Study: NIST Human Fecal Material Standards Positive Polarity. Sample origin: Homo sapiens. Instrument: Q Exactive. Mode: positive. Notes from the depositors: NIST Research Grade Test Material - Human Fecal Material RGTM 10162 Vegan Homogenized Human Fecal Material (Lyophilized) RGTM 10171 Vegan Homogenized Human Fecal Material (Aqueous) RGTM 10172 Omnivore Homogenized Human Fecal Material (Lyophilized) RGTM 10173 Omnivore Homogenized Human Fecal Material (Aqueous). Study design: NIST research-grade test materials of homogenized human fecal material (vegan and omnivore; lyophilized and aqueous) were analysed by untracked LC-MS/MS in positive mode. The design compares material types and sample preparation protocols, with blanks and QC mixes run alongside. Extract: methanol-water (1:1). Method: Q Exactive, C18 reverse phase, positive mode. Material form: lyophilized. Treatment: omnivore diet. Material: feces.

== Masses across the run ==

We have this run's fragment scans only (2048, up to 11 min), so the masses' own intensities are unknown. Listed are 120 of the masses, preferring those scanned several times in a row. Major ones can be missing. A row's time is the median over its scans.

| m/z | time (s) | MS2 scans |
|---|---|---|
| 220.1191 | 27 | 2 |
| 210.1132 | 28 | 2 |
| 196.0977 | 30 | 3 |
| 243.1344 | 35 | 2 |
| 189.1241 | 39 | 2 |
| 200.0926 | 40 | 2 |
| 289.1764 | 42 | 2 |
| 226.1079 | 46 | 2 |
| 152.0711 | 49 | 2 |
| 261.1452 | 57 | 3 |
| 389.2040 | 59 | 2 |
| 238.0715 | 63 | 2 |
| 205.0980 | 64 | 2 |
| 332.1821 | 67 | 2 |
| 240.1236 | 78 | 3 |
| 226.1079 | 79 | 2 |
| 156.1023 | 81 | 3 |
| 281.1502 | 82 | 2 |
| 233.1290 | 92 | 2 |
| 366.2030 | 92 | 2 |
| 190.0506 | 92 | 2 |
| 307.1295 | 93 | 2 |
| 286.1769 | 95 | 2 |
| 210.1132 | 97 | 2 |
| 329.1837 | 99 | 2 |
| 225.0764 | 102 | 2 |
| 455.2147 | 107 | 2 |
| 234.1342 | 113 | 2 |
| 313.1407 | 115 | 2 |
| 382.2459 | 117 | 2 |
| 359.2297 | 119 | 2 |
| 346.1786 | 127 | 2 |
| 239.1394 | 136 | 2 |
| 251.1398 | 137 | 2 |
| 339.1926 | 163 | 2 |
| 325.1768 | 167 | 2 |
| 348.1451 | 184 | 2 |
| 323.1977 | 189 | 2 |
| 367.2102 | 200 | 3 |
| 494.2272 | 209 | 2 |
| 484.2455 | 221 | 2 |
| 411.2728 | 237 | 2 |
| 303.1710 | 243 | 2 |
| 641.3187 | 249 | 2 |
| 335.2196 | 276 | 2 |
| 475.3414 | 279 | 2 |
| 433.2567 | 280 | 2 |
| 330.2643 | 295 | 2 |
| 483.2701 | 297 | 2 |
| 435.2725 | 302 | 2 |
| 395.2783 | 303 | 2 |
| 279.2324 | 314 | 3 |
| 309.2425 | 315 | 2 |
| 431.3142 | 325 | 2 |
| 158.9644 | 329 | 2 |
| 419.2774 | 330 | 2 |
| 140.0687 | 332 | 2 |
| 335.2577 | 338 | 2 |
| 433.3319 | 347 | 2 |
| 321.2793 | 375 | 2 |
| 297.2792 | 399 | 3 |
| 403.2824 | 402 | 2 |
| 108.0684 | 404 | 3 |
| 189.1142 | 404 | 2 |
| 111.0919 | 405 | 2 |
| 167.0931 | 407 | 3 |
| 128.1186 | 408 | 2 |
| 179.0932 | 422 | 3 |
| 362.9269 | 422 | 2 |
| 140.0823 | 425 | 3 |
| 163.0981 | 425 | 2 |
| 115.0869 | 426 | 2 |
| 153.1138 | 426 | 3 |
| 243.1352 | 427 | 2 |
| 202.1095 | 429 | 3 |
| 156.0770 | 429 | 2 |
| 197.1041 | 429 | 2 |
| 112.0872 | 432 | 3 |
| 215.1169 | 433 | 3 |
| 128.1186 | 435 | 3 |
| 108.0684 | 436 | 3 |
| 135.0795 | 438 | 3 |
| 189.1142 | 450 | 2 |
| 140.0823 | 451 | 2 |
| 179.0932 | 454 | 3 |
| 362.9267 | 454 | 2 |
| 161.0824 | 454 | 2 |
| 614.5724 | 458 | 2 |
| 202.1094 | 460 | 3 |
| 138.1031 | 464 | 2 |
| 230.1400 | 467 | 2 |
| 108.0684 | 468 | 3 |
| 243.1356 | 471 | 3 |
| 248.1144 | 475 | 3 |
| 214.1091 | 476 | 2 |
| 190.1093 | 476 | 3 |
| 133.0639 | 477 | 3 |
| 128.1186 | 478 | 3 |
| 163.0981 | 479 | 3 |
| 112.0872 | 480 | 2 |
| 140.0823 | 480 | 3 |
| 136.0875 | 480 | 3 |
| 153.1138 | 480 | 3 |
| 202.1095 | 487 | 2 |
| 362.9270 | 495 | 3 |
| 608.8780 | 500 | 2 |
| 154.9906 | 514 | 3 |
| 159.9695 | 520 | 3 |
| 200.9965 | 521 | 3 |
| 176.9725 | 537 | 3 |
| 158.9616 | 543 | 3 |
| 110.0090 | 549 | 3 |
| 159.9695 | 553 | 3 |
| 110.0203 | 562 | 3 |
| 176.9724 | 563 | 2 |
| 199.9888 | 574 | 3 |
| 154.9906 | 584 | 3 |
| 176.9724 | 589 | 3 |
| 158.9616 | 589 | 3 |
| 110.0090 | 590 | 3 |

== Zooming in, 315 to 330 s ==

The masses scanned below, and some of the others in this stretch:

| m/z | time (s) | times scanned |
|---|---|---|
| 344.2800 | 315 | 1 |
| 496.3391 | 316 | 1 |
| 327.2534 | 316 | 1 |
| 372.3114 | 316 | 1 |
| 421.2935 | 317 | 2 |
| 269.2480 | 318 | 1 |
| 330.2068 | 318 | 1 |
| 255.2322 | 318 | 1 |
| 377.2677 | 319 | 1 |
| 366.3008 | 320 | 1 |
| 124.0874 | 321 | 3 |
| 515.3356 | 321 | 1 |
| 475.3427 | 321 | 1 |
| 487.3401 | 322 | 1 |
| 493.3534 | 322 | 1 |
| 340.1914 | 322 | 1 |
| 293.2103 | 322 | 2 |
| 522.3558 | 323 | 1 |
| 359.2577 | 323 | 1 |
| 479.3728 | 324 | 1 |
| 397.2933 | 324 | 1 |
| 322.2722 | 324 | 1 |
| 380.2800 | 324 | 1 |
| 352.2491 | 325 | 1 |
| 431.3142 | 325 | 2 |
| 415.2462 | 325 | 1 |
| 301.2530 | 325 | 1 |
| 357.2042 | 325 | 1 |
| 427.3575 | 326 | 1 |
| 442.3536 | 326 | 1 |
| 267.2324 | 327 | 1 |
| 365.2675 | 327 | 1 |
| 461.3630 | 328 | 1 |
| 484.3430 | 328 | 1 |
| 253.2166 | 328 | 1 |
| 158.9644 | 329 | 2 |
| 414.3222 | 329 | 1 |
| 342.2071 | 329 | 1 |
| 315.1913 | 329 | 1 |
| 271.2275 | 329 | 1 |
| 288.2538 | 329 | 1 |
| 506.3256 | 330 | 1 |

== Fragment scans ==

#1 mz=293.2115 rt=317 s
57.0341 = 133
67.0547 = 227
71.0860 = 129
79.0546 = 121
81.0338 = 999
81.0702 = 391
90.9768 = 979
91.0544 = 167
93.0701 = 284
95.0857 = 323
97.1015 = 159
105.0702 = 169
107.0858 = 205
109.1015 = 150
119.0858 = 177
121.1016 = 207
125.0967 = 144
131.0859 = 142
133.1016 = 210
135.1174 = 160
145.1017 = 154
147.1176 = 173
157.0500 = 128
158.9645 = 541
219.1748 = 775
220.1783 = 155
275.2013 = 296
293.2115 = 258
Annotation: The ion is C18H29O3+. Estimated probability 0.99.
Fragment ions: 293.2115 C18H29O3+ (precursor); 275.2013 C18H27O2+ (loss of H2O); 219.1748 C15H23O+ (loss of C3H6O2); 147.1176 C11H15+ (loss of C7H14O3); 145.1017 C11H13+ (loss of C7H16O3); 135.1174 C10H15+ (loss of C8H14O3); 133.1016 C10H13+ (loss of C8H16O3); 131.0859 C10H11+ (loss of C8H18O3); 125.0967 C8H13O+ (loss of C10H16O2); 121.1016 C9H13+ (loss of C9H16O3); 119.0858 C9H11+ (loss of C9H18O3); 109.1015 C8H13+ (loss of C10H16O3); 107.0858 C8H11+ (loss of C10H18O3); 105.0702 C8H9+ (loss of C10H20O3); 97.1015 C7H13+ (loss of C11H16O3); 95.0857 C7H11+ (loss of C11H18O3); 93.0701 C7H9+; 91.0544 C7H7+; 81.0702 C6H9+; 81.0338 C5H5O+; 79.0546 C6H7+; 71.0860 C5H11+; 67.0547 C5H7+; 57.0341 C3H5O+

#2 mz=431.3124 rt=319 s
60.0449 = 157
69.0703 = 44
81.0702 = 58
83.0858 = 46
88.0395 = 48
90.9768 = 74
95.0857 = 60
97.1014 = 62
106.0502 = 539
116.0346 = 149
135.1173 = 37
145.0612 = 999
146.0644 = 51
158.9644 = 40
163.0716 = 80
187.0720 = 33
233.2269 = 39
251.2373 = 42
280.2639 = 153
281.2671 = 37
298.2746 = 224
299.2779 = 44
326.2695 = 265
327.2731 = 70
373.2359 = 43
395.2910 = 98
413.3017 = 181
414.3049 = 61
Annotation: C22H43N2O6+; most likely C22H42N2O6 as [M+H]+. No structure assigned. Estimated probability 0.99.
Fragment ions: 413.3017 C22H41N2O5+ (loss of H2O); 395.2910 C22H39N2O4+ (loss of 2 H2O); 373.2359 C18H33N2O6+ (loss of C4H10); 326.2695 C19H36NO3+ (loss of C3H7NO3); 298.2746 C18H36NO2+ (loss of C4H7NO4); 280.2639 C18H34NO+ (loss of C4H9NO5); 251.2373 C17H31O+ (loss of C5H12N2O5); 163.0716 C5H11N2O4+; 145.0612 C5H9N2O3+; 116.0346 C4H6NO3+; 106.0502 C3H8NO3+; 97.1014 C7H13+; 95.0857 C7H11+; 88.0395 C3H6NO2+; 83.0858 C6H11+; 81.0702 C6H9+; 69.0703 C5H9+; 60.0449 C2H6NO+

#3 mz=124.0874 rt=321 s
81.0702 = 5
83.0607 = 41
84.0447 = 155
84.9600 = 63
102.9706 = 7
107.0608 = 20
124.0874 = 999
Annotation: Ion formula probably C6H10N3+.

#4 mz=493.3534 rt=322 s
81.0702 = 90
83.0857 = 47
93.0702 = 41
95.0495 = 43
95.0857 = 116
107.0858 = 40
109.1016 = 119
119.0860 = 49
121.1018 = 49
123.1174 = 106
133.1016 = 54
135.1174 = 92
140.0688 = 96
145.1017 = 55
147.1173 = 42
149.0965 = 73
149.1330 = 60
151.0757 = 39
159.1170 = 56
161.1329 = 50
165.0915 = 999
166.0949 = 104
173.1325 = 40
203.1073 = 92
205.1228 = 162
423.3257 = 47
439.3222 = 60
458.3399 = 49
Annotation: C29H49O6+; most likely C29H48O6 as [M+H]+. No structure assigned. Estimated probability 0.91. Class: Prenol lipids.
Fragment ions: 439.3222 C29H43O3+ (loss of 3 H2O); 205.1228 C13H17O2+; 203.1073 C13H15O2+; 165.0915 C10H13O2+; 161.1329 C12H17+; 159.1170 C12H15+; 149.1330 C11H17+; 149.0965 C10H13O+; 147.1173 C11H15+; 145.1017 C11H13+; 135.1174 C10H15+; 133.1016 C10H13+; 123.1174 C9H15+; 121.1018 C9H13+; 119.0860 C9H11+; 109.1016 C8H13+; 107.0858 C8H11+; 95.0857 C7H11+; 95.0495 C6H7O+; 93.0702 C7H9+; 83.0857 C6H11+; 81.0702 C6H9+

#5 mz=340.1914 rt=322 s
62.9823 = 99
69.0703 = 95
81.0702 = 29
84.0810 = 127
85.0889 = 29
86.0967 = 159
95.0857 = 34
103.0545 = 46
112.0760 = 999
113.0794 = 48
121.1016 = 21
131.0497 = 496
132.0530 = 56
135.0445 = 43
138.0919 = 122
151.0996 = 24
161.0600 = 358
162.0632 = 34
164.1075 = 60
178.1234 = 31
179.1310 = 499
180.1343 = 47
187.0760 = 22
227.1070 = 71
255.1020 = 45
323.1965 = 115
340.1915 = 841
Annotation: The ion is C21H26NO3+. Estimated probability 0.99. Class: Benzodioxoles.
Fragment ions: 340.1915 C21H26NO3+ (precursor); 255.1020 C16H15O3+ (loss of C5H11N); 227.1070 C15H15O2+ (loss of C6H11NO); 179.1310 C11H17NO+•; 164.1075 C10H14NO+ (loss of C11H12O2); 161.0600 C10H9O2+ (loss of C11H17NO); 138.0919 C8H12NO+; 135.0445 C8H7O2+; 131.0497 C9H7O+; 112.0760 C6H10NO+; 103.0545 C8H7+; 86.0967 C5H12N+; 84.0810 C5H10N+; 69.0703 C5H9+

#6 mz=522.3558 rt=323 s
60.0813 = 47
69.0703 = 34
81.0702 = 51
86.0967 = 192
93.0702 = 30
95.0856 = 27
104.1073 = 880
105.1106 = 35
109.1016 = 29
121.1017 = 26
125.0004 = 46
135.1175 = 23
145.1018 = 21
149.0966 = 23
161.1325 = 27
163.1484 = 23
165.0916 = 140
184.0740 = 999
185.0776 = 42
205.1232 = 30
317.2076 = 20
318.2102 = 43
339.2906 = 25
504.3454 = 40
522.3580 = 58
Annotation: Level 3: LPC 18:1 | C26H52NO7P | [M+H]+.
Fragment ions: 522.3580 C26H53NO7P+ (precursor); 504.3454 C26H51NO6P+ (loss of H2O); 184.0740 C5H15NO4P+; 165.0916 C10H13O2+; 125.0004 C2H6O4P+; 104.1073 C5H14NO+; 86.0967 C5H12N+; 81.0702 C6H9+; 60.0813 C3H10N+

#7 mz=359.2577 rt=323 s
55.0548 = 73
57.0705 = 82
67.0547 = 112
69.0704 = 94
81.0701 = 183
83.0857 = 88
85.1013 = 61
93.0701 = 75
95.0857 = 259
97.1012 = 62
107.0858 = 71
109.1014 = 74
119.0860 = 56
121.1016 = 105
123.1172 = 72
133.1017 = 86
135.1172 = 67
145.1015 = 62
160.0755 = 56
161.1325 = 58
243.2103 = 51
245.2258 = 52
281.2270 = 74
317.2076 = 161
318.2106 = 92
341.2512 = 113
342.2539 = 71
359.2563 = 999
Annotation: Small ions: 161.1325 C12H17+, 145.1015 C11H13+, 135.1172 C10H15+, 133.1017 C10H13+, 123.1172 C9H15+, 121.1016 C9H13+, 119.0860 C9H11+, 109.1014 C8H13+, 107.0858 C8H11+, 97.1012 C7H13+, 95.0857 C7H11+, 93.0701 C7H9+, 85.1013 C6H13+, 83.0857 C6H11+, 81.0701 C6H9+, 69.0704 C5H9+, 67.0547 C5H7+, 57.0705 C4H9+, 55.0548 C4H7+.

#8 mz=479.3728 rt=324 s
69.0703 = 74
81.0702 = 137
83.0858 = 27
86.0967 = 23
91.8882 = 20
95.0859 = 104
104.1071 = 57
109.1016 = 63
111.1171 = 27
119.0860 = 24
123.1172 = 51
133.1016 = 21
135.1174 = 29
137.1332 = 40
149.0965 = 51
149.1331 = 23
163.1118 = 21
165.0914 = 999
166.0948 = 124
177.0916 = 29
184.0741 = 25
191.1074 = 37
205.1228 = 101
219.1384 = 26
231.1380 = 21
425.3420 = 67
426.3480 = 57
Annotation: [M+H]+ of C29H50O5; a weak lead is Cc1c(C)c2c(c(C)c1O)CCC(C)(CCCC(C)CCCC(C)(O)CCC(O)C(C)(C)O)O2 or something close to it. Estimated probability 0.51. Class: Prenol lipids.
Fragment ions: 425.3420 C29H45O2+ (loss of 3 H2O); 205.1228 C13H17O2+; 165.0914 C10H13O2+; 149.0965 C10H13O+; 123.1172 C9H15+; 109.1016 C8H13+; 95.0859 C7H11+; 81.0702 C6H9+; 69.0703 C5H9+
Ranked candidates for C29H50O5 [M+H]+: Cc1c(C)c2c(c(C)c1O)CCC(C)(CCCC(C)CCCC(C)(O)CCC(O)C(C)(C)O)O2: 0.11; CCC(O)C(O)CCC(C)(O)CCCC(C)CCCC1(C)CCc2c(C)c(O)c(C)c(C)c2O1: 0.06; Cc1c(C)c2c(c(C)c1O)CCC(C)(CCCC(CO)CCCC(CO)CCCC(C)CO)O2: 0.04; other: 0.79

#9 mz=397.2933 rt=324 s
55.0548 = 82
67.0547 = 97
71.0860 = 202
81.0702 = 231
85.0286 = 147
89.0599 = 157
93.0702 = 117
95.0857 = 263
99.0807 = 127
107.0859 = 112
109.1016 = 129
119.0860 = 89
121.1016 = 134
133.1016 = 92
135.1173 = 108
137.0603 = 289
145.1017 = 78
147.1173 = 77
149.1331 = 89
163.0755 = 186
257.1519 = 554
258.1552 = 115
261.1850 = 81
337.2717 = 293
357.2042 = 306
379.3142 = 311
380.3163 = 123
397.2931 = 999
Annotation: Neutral losses: C2H4O2 to 337.2717. Small ions: 149.1331 C11H17+, 147.1173 C11H15+, 145.1017 C11H13+, 135.1173 C10H15+, 133.1016 C10H13+, 121.1016 C9H13+, 119.0860 C9H11+, 109.1016 C8H13+, 107.0859 C8H11+, 99.0807 C6H11O+, 95.0857 C7H11+, 93.0702 C7H9+, 89.0599 C4H9O2+, 85.0286 C4H5O2+, 81.0702 C6H9+, 71.0860 C5H11+, 67.0547 C5H7+, 55.0548 C4H7+. Commonly read as 89.0599 (polyethylene glycol unit), though other structures fit.

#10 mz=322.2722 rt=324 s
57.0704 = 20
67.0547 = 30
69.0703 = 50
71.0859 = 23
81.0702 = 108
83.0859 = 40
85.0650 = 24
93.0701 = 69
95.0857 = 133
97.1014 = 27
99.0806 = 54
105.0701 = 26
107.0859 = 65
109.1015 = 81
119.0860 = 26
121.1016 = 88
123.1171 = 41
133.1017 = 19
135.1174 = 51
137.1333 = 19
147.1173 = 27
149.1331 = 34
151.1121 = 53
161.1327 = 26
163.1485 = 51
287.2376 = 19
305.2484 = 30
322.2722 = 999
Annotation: The ion is C18H37NNaO2+. Another ion of the same compound would help confirm this. Estimated probability 0.97.
Fragment ions: 322.2722 C18H37NNaO2+ (precursor); 163.1485 C12H19+; 161.1327 C12H17+; 151.1121 C10H15O+; 149.1331 C11H17+; 147.1173 C11H15+; 137.1333 C10H17+; 135.1174 C10H15+; 133.1017 C10H13+; 123.1171 C9H15+; 121.1016 C9H13+; 119.0860 C9H11+; 109.1015 C8H13+; 107.0859 C8H11+; 105.0701 C8H9+; 99.0806 C6H11O+; 97.1014 C7H13+; 95.0857 C7H11+; 93.0701 C7H9+; 85.0650 C5H9O+; 83.0859 C6H11+; 81.0702 C6H9+; 71.0859 C5H11+; 69.0703 C5H9+; 67.0547 C5H7+; 57.0704 C4H9+

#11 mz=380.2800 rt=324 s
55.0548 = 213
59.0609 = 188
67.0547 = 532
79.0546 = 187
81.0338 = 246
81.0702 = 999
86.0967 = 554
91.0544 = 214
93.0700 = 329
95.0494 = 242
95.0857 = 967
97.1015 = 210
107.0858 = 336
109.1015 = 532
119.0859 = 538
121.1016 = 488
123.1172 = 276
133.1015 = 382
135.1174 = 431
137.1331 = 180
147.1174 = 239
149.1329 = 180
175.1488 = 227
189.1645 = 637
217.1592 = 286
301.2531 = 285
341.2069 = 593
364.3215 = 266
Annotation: The ion is C22H38NO4+. Estimated probability 1.00.
Fragment ions: 301.2531 C21H33O+ (loss of CH5NO3); 217.1592 C15H21O+ (loss of C7H17NO3); 189.1645 C14H21+ (loss of C8H17NO4); 175.1488 C13H19+; 149.1329 C11H17+; 147.1174 C11H15+; 137.1331 C10H17+; 135.1174 C10H15+; 133.1015 C10H13+; 123.1172 C9H15+; 121.1016 C9H13+; 119.0859 C9H11+; 109.1015 C8H13+; 107.0858 C8H11+; 97.1015 C7H13+; 95.0857 C7H11+; 95.0494 C6H7O+; 93.0700 C7H9+; 91.0544 C7H7+; 81.0702 C6H9+; 81.0338 C5H5O+; 79.0546 C6H7+; 67.0547 C5H7+; 55.0548 C4H7+

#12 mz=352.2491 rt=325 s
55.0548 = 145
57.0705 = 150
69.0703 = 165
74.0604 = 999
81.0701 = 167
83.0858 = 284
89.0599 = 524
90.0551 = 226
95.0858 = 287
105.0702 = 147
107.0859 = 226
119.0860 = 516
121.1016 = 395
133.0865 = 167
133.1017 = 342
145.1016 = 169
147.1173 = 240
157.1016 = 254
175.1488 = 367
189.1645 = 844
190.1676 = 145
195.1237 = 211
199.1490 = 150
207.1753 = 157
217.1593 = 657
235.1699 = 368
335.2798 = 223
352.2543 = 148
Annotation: The ion is C20H34NO4+. Estimated probability 1.00.
Fragment ions: 235.1699 C15H23O2+ (loss of C5H11NO2); 217.1593 C15H21O+ (loss of C5H13NO3); 207.1753 C14H23O+ (loss of C6H11NO3); 189.1645 C14H21+ (loss of C6H13NO4); 175.1488 C13H19+ (loss of C7H15NO4); 157.1016 C12H13+; 147.1173 C11H15+; 145.1016 C11H13+; 133.1017 C10H13+; 121.1016 C9H13+; 119.0860 C9H11+; 107.0859 C8H11+; 105.0702 C8H9+; 95.0858 C7H11+; 83.0858 C6H11+; 81.0701 C6H9+; 69.0703 C5H9+; 57.0705 C4H9+; 55.0548 C4H7+

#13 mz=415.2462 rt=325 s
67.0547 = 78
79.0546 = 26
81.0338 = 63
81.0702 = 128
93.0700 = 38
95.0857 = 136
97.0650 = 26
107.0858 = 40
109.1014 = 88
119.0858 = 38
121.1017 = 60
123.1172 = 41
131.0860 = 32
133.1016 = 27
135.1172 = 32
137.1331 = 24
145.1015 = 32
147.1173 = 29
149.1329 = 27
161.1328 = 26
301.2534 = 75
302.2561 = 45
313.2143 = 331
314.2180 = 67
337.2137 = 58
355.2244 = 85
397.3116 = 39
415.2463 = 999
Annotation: C23H36NaO5+; most likely C23H36O5 as [M+Na]+. No structure assigned. Estimated probability 0.78.
Fragment ions: 415.2463 C23H36NaO5+ (precursor); 355.2244 C21H32NaO3+ (loss of C2H4O2); 337.2137 C21H30NaO2+ (loss of C2H6O3); 313.2143 C19H30NaO2+ (loss of C4H6O3); 301.2534 C21H33O+ (loss of C2H3NaO4); 161.1328 C12H17+; 149.1329 C11H17+; 147.1173 C11H15+; 145.1015 C11H13+; 137.1331 C10H17+; 135.1172 C10H15+; 133.1016 C10H13+; 131.0860 C10H11+; 123.1172 C9H15+; 121.1017 C9H13+; 119.0858 C9H11+; 109.1014 C8H13+; 107.0858 C8H11+; 97.0650 C6H9O+; 95.0857 C7H11+; 93.0700 C7H9+; 81.0702 C6H9+; 81.0338 C5H5O+; 79.0546 C6H7+; 67.0547 C5H7+

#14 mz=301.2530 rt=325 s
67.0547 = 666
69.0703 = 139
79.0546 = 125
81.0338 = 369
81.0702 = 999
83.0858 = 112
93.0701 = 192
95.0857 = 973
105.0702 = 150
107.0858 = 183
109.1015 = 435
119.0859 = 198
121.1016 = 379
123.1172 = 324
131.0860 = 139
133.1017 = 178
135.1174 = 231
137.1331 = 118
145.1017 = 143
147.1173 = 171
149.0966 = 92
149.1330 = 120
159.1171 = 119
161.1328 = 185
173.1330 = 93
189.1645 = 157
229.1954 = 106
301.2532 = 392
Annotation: The ion is C21H33O+. Estimated probability 0.99.
Fragment ions: 301.2532 C21H33O+ (precursor); 229.1954 C17H25+ (loss of C4H8O); 189.1645 C14H21+ (loss of C7H12O); 173.1330 C13H17+ (loss of C8H16O); 161.1328 C12H17+ (loss of C9H16O); 159.1171 C12H15+ (loss of C9H18O); 149.1330 C11H17+ (loss of C10H16O); 149.0966 C10H13O+ (loss of C11H20); 147.1173 C11H15+ (loss of C10H18O); 145.1017 C11H13+ (loss of C10H20O); 137.1331 C10H17+ (loss of C11H16O); 135.1174 C10H15+ (loss of C11H18O); 133.1017 C10H13+ (loss of C11H20O); 131.0860 C10H11+ (loss of C11H22O); 123.1172 C9H15+ (loss of C12H18O); 121.1016 C9H13+ (loss of C12H20O); 119.0859 C9H11+ (loss of C12H22O); 109.1015 C8H13+ (loss of C13H20O); 107.0858 C8H11+ (loss of C13H22O); 105.0702 C8H9+ (loss of C13H24O); 95.0857 C7H11+; 93.0701 C7H9+; 83.0858 C6H11+; 81.0702 C6H9+; 81.0338 C5H5O+; 79.0546 C6H7+; 69.0703 C5H9+; 67.0547 C5H7+

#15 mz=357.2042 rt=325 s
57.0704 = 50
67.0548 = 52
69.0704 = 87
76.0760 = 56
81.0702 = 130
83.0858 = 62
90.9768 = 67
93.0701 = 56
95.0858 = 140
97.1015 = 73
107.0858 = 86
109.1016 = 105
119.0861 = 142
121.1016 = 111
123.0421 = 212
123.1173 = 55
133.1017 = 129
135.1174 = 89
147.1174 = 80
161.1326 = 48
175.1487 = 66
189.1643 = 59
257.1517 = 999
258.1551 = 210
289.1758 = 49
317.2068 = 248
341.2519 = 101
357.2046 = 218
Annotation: C20H30NaO4+; most likely C20H30O4 as [M+Na]+. No structure assigned. Estimated probability 0.96.
Fragment ions: 357.2046 C20H30NaO4+ (precursor); 257.1517 C15H22NaO2+ (loss of C5H8O2); 189.1643 C14H21+ (loss of C6H9NaO4); 175.1487 C13H19+ (loss of C7H11NaO4); 161.1326 C12H17+ (loss of C8H13NaO4); 147.1174 C11H15+; 135.1174 C10H15+; 133.1017 C10H13+; 123.1173 C9H15+; 123.0421 C5H8NaO2+; 121.1016 C9H13+; 119.0861 C9H11+; 109.1016 C8H13+; 107.0858 C8H11+; 97.1015 C7H13+; 95.0858 C7H11+; 93.0701 C7H9+; 83.0858 C6H11+; 81.0702 C6H9+; 69.0704 C5H9+; 67.0548 C5H7+; 57.0704 C4H9+
Ranked candidates for C20H30O4 [M+Na]+: CC=C(C)C(=O)OC1C=C(C(=O)O)CCC=C(C)CCCC1(C)C: 0.23; Lapidine, CC=C(C)C(=O)OC1CC(C)=CC(=O)C2(C)CCC(O)(C(C)C)C12: 0.08; other: 0.69

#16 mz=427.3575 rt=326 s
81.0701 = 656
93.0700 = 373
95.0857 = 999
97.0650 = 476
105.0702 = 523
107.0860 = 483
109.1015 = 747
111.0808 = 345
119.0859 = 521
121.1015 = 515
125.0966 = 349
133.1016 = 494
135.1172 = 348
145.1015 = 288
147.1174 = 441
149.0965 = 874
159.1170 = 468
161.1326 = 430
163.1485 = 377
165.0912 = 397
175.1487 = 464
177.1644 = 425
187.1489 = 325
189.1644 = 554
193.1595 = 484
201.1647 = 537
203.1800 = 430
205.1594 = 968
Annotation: The ion is C29H47O2+. Estimated probability 0.99.
Fragment ions: 205.1594 C14H21O+; 203.1800 C15H23+; 201.1647 C15H21+; 193.1595 C13H21O+; 189.1644 C14H21+; 187.1489 C14H19+; 177.1644 C13H21+; 175.1487 C13H19+; 165.0912 C10H13O2+; 163.1485 C12H19+; 161.1326 C12H17+; 159.1170 C12H15+; 149.0965 C10H13O+; 147.1174 C11H15+; 145.1015 C11H13+; 135.1172 C10H15+; 133.1016 C10H13+; 125.0966 C8H13O+; 121.1015 C9H13+; 119.0859 C9H11+; 111.0808 C7H11O+; 109.1015 C8H13+; 107.0860 C8H11+; 105.0702 C8H9+; 97.0650 C6H9O+; 95.0857 C7H11+; 93.0700 C7H9+; 81.0701 C6H9+

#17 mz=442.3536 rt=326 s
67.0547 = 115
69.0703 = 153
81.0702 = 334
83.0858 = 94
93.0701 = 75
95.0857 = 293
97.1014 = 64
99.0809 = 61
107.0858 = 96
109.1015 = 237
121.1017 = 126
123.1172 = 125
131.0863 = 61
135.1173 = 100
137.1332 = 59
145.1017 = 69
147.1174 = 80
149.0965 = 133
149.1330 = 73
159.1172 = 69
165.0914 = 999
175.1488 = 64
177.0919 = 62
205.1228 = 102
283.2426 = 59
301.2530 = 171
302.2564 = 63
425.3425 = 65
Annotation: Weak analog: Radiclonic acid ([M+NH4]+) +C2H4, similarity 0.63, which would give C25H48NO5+. Candidate ion formulas, none certain: C25H48NO5+, score 0.85. If C25H48NO5+: assigned product ions: 205.1228 C13H17O2+, 177.0919 C11H13O2+, 175.1488 C13H19+, 165.0914 C10H13O2+, 159.1172 C12H15+, 149.1330 C11H17+, 149.0965 C10H13O+, 147.1174 C11H15+, 145.1017 C11H13+, 137.1332 C10H17+, 135.1173 C10H15+, 131.0863 C10H11+, 123.1172 C9H15+, 121.1017 C9H13+, 109.1015 C8H13+, 107.0858 C8H11+, 99.0809 C6H11O+, 97.1014 C7H13+, 95.0857 C7H11+, 93.0701 C7H9+, 83.0858 C6H11+, 81.0702 C6H9+, 69.0703 C5H9+, 67.0547 C5H7+.

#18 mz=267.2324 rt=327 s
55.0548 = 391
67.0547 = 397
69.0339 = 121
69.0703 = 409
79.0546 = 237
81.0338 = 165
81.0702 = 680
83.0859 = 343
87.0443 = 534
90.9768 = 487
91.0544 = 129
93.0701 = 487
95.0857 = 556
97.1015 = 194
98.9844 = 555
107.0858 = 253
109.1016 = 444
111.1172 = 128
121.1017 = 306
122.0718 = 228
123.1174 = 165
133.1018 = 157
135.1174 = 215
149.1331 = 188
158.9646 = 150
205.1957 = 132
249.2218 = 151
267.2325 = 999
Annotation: The ion is C17H31O2+. Estimated probability 1.00.
Fragment ions: 267.2325 C17H31O2+ (precursor); 249.2218 C17H29O+ (loss of H2O); 205.1957 C15H25+ (loss of C2H6O2); 149.1331 C11H17+ (loss of C6H14O2); 135.1174 C10H15+ (loss of C7H16O2); 133.1018 C10H13+; 123.1174 C9H15+ (loss of C8H16O2); 121.1017 C9H13+ (loss of C8H18O2); 111.1172 C8H15+ (loss of C9H16O2); 109.1016 C8H13+ (loss of C9H18O2); 107.0858 C8H11+ (loss of C9H20O2); 97.1015 C7H13+ (loss of C10H18O2); 95.0857 C7H11+ (loss of C10H20O2); 93.0701 C7H9+ (loss of C10H22O2); 91.0544 C7H7+; 87.0443 C4H7O2+ (loss of C13H24); 83.0859 C6H11+ (loss of C11H20O2); 81.0702 C6H9+ (loss of C11H22O2); 81.0338 C5H5O+ (loss of C12H26O); 79.0546 C6H7+ (loss of C11H24O2); 69.0703 C5H9+ (loss of C12H22O2); 69.0339 C4H5O+ (loss of C13H26O); 67.0547 C5H7+; 55.0548 C4H7+

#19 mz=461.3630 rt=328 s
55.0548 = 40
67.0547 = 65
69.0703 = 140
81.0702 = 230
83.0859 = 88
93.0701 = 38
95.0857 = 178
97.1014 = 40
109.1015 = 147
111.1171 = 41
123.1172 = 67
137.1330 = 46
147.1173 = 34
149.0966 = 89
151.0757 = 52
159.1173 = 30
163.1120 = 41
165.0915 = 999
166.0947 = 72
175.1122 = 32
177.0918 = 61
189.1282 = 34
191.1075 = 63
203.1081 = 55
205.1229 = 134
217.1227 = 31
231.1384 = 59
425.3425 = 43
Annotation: Elutes with scan 8, and the two masses fit one molecule, C29H50O5, as [M+H]+ there and [M+H-H2O]+ here. That would make the ion C29H49O4+.
Fragment ions: 425.3425 C29H45O2+ (loss of 2 H2O); 231.1384 C15H19O2+; 205.1229 C13H17O2+; 203.1081 C13H15O2+; 191.1075 C12H15O2+; 177.0918 C11H13O2+; 165.0915 C10H13O2+; 163.1120 C11H15O+; 151.0757 C9H11O2+; 149.0966 C10H13O+; 137.1330 C10H17+; 123.1172 C9H15+; 111.1171 C8H15+; 109.1015 C8H13+; 95.0857 C7H11+; 83.0859 C6H11+; 81.0702 C6H9+; 69.0703 C5H9+; 67.0547 C5H7+; 55.0548 C4H7+

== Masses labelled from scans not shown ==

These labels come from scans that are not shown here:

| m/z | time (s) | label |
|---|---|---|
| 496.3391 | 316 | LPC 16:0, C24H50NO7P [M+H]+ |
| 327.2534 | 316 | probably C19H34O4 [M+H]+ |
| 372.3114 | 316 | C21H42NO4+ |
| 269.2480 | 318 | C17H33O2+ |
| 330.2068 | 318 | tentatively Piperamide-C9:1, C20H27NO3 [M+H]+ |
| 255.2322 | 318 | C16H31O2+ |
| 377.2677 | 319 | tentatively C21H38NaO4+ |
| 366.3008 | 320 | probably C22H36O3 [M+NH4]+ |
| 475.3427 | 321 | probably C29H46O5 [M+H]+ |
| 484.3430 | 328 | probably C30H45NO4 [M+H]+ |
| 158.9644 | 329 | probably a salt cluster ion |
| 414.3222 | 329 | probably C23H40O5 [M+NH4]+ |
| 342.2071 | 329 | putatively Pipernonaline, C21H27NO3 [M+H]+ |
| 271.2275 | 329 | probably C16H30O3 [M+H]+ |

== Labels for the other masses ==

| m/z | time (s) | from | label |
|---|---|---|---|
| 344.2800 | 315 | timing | probably [M+NH4]+ of the molecule that gives 327.2534 (C19H34O4) |
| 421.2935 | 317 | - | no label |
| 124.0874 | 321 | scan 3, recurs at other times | tentatively C6H10N3+ (perhaps background, or a peak's tail) |
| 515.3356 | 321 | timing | probably [M+Na]+ of the molecule that gives 493.3534 (C29H48O6) |
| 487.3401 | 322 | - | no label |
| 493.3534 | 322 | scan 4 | probably C29H48O6 [M+H]+ |
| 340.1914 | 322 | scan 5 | C21H26NO3+ |
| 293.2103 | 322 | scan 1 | C18H29O3+ |
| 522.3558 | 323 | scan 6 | LPC 18:1, C26H52NO7P [M+H]+ |
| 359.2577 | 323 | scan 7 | no label |
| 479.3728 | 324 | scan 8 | tentatively Cc1c(C)c2c(c(C)c1O)CCC(C)(CCCC(C)CCCC(C)(O)CCC(O)C(C)(C)O)O2 or an isomer, C29H50O5 [M+H]+ |
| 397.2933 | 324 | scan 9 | no label |
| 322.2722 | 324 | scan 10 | probably C18H37NNaO2+ |
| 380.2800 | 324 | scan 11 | C22H38NO4+ |
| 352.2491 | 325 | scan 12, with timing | probably [M+NH4]+ of the molecule that gives 357.2042 (C20H30O4) |
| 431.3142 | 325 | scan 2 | probably C22H42N2O6 [M+H]+ |
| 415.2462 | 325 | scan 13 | probably C23H36O5 [M+Na]+ |
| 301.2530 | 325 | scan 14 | C21H33O+ |
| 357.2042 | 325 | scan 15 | probably C20H30O4 [M+Na]+ |
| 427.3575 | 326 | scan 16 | C29H47O2+ |
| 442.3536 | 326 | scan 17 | no label |
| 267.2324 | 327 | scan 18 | C17H31O2+ |
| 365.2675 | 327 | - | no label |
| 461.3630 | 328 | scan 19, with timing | probably [M+H-H2O]+ of the molecule that gives 479.3728 (C29H50O5) |
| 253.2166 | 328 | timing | probably [M+H-H2O]+ of the molecule that gives 271.2275 (C16H30O3) |
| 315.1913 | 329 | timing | probably [M+2Na-H]+ of the molecule that gives 271.2275 (C16H30O3) |
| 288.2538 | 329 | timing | probably [M+NH4]+ of the molecule that gives 271.2275 (C16H30O3) |
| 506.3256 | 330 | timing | probably [M+Na]+ of the molecule that gives 484.3430 (C30H45NO4) |

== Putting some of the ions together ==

- At 316 s, 2 masses probably come from one molecule, C19H34O4: 327.2534 [M+H]+ and 344.2800 [M+NH4]+.
- At 322 s, 2 masses probably come from one molecule, C29H48O6: 493.3534 [M+H]+ and 515.3356 [M+Na]+.
- At 324 s, 2 masses probably come from one molecule, tentatively Cc1c(C)c2c(c(C)c1O)CCC(C)(CCCC(C)CCCC(C)(O)CCC(O)C(C)(C)O)O2 or an isomer (C29H50O5): 479.3728 [M+H]+ and 461.3630 [M+H-H2O]+.
- At 325 s, 2 masses probably come from one molecule, C20H30O4: 357.2042 [M+Na]+ and 352.2491 [M+NH4]+.
- At 328 s, 2 masses probably come from one molecule, C30H45NO4: 484.3430 [M+H]+ and 506.3256 [M+Na]+.
- At 329 s, 4 masses probably come from one molecule, C16H30O3: 271.2275 [M+H]+, 288.2538 [M+NH4]+, 253.2166 [M+H-H2O]+ and 315.1913 [M+2Na-H]+.